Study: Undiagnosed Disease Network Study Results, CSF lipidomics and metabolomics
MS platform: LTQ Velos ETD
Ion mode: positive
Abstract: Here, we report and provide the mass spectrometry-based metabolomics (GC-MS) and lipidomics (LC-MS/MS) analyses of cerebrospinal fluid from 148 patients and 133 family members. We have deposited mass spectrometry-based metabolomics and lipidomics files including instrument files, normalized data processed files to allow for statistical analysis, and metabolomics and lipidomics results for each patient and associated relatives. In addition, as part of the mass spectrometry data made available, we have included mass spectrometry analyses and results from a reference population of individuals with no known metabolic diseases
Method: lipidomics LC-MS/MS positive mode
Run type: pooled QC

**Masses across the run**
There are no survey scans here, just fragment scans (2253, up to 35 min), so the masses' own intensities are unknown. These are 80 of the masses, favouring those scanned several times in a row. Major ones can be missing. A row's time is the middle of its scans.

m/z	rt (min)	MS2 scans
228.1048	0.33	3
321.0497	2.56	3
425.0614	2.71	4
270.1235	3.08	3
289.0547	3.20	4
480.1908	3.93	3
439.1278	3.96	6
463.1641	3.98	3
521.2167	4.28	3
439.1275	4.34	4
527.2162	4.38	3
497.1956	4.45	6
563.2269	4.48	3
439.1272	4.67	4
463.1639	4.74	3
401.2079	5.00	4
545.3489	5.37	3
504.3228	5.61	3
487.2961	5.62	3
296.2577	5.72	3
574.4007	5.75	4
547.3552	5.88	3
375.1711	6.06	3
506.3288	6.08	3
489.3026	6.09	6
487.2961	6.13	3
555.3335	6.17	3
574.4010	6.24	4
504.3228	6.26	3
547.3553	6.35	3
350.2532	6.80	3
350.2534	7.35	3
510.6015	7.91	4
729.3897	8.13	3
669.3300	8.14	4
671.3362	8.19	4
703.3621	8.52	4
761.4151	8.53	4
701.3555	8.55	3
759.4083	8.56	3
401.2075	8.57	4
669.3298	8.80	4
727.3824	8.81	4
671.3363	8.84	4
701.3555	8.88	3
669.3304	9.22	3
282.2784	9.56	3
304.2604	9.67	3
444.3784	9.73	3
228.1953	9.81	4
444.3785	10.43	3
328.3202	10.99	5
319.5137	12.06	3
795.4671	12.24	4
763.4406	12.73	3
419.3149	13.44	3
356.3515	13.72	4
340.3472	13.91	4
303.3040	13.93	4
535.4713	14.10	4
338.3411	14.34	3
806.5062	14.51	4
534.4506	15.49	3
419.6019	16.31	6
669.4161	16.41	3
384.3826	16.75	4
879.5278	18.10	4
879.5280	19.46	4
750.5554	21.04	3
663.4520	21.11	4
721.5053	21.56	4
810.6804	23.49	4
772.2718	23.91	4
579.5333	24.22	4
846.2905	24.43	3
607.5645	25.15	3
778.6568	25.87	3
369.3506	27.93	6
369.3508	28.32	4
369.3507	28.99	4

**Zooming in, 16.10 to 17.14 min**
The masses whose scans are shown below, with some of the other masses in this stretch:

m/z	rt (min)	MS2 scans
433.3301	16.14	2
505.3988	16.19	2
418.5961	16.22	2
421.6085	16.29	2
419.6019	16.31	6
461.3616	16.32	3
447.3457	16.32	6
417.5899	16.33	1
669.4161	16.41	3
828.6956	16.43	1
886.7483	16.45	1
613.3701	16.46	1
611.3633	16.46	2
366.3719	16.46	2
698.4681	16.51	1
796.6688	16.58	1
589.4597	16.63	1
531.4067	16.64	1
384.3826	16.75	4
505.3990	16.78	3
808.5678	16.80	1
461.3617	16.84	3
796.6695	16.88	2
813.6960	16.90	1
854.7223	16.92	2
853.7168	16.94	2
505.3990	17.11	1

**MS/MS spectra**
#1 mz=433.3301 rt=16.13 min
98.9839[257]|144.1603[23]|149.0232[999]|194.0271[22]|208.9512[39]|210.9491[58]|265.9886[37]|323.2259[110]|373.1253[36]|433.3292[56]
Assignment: Ion formula probably C27H45O4+.
Peaks: 433.3292 precursor | 149.0232 C8H5O3+
Possible structures for C27H44O4 [M+H]+ (probability): 2-O-decyl 1-O-nonyl benzene-1,2-dicarboxylate, CCCCCCCCCCOC(=O)c1ccccc1C(=O)OCCCCCCCCC 0.16 | something else 0.84

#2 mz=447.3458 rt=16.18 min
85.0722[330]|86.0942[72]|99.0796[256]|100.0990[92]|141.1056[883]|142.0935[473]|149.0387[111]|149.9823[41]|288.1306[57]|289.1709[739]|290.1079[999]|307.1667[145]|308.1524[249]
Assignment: Ion formula probably C28H47O4+. Much of the strong signal is not assigned to this ion.

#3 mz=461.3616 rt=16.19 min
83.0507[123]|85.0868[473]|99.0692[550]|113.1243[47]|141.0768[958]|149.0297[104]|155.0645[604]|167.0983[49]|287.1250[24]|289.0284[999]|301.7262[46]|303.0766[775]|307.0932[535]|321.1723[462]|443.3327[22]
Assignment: Ion formula C29H49O4+; adduct and structure open. A better scan would help confirm this. Much of the strong signal is not assigned to this ion.

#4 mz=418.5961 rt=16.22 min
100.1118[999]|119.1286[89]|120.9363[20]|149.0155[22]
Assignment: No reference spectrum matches. No formula scored well. Fragments with one fitting formula: 119.1286 C4H15N4+, 100.1118 C6H14N+.

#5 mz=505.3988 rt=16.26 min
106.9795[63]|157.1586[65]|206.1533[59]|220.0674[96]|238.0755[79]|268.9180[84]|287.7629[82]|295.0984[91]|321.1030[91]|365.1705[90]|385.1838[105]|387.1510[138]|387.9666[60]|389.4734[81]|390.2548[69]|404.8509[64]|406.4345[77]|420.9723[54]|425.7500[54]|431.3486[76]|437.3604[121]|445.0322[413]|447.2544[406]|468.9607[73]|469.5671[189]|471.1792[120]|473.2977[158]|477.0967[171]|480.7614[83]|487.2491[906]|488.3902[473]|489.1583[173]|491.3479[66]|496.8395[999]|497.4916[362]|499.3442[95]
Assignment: Ion formula probably C30H53N2O4+. A better scan would help confirm this. Much of the strong signal is not assigned to this ion.

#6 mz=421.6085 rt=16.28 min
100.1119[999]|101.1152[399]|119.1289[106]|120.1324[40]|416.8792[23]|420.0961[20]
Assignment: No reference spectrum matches. No formula scored well. Fragments with one fitting formula: 119.1289 C4H15N4+, 100.1119 C6H14N+.

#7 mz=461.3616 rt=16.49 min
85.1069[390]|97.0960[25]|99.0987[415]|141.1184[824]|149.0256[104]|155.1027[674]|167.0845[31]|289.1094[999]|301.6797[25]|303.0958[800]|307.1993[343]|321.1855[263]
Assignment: Ion formula probably C29H49O4+. A better scan would help confirm this. Much of the strong signal is not assigned to this ion.

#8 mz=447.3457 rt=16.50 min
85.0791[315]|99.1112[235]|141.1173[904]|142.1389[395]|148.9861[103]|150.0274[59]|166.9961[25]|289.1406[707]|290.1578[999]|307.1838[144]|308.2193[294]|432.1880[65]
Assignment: Ion formula probably C28H47O4+. Much of the strong signal is not assigned to this ion.

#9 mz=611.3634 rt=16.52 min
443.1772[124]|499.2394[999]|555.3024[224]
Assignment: Ion formula probably C40H52O3P+.
Peaks: 555.3024 C36H44O3P+ (C4H8 lost) | 499.2394 C32H36O3P+ (C8H16 lost) | 443.1772 C28H28O3P+ (C12H24 lost)
Possible structures for C40H51O3P [M+H]+ (probability): CC(C)(C)c1ccc(OP(Oc2ccc(-c3ccccc3)cc2)Oc2ccc(C(C)(C)C)cc2C(C)(C)C)c(C(C)(C)C)c1 (in silico) 0.10 | something else 0.90

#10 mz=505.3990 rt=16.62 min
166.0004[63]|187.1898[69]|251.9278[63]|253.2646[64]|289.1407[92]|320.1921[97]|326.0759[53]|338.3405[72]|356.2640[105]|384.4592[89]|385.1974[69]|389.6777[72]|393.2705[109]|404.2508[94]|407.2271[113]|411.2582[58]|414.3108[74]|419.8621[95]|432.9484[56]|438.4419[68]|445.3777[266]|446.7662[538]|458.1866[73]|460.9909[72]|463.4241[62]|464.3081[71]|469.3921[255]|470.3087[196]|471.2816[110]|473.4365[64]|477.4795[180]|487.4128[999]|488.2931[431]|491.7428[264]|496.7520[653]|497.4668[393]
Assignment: Ion formula probably C30H53N2O4+. A better scan would help confirm this. Much of the strong signal is not assigned to this ion.

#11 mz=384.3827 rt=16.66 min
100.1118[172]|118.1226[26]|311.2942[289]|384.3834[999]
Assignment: Tentatively Diethylaminoethyl stearate, CCCCCCCCCCCCCCCCCC(=O)OCCN(CC)CC or a related isomer (C24H49NO2, [M+H]+). Class: Fatty Acyls.
Peaks: 384.3834 precursor | 311.2942 C20H39O2+ (C4H11N lost) | 118.1226 C6H16NO+ | 100.1118 C6H14N+

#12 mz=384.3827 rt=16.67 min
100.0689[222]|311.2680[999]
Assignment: Ion formula C24H50NO2+; adduct and structure open.

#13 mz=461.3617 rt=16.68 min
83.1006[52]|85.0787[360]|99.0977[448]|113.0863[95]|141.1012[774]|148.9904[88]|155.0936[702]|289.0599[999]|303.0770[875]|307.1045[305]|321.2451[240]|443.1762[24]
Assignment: Ion formula probably C29H49O4+. A better scan would help confirm this. Much of the strong signal is not assigned to this ion.

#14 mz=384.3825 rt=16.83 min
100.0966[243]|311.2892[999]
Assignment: Ion formula probably C24H50NO2+.

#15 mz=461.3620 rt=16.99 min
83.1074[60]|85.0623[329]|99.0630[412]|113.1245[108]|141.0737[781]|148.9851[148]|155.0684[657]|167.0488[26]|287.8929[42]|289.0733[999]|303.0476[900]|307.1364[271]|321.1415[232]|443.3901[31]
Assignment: Ion formula C29H49O4+; adduct and structure open. A better scan would help confirm this. Much of the strong signal is not assigned to this ion.

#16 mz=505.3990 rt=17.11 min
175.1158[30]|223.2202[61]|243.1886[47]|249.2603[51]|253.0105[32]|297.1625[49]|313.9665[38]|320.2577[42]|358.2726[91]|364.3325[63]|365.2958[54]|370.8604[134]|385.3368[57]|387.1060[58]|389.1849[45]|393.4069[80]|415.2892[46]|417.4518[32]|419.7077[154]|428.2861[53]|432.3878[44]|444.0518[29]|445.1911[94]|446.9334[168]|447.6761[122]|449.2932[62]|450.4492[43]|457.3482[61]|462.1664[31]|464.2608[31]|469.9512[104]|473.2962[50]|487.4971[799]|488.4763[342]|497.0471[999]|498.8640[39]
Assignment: Ion formula probably C30H53N2O4+. A better scan would help confirm this. Much of the strong signal is not assigned to this ion.

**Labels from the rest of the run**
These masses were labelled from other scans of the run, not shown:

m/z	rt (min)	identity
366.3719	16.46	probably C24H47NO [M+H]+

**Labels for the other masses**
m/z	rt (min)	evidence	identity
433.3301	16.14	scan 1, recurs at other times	tentatively C27H45O4+ (perhaps background, or a peak's tail)
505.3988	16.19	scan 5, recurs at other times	tentatively C30H53N2O4+ (the spectrum may be mixed) (perhaps background, or a peak's tail)
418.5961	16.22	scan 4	unassigned
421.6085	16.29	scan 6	unassigned
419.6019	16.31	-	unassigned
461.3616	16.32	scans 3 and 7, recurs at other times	probably C29H49O4+ (the spectrum may be mixed) (perhaps background, or a peak's tail)
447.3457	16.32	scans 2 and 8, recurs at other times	tentatively C28H47O4+ (the spectrum may be mixed) (perhaps background, or a peak's tail)
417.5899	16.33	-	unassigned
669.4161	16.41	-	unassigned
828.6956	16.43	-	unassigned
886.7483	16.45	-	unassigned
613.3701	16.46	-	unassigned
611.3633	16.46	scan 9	tentatively C40H52O3P+
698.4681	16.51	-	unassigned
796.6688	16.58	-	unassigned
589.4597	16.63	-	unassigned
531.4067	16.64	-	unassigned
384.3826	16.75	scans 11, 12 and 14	tentatively Diethylaminoethyl stearate or an isomer, C24H49NO2 [M+H]+, usually a lab contaminant
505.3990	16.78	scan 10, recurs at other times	tentatively C30H53N2O4+ (the spectrum may be mixed) (perhaps background, or a peak's tail)
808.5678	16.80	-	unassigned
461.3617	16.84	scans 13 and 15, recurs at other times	tentatively C29H49O4+ (the spectrum may be mixed) (perhaps background, or a peak's tail)
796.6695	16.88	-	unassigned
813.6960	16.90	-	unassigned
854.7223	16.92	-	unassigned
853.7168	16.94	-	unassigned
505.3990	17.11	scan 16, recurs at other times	tentatively C30H53N2O4+ (the spectrum may be mixed) (perhaps background, or a peak's tail)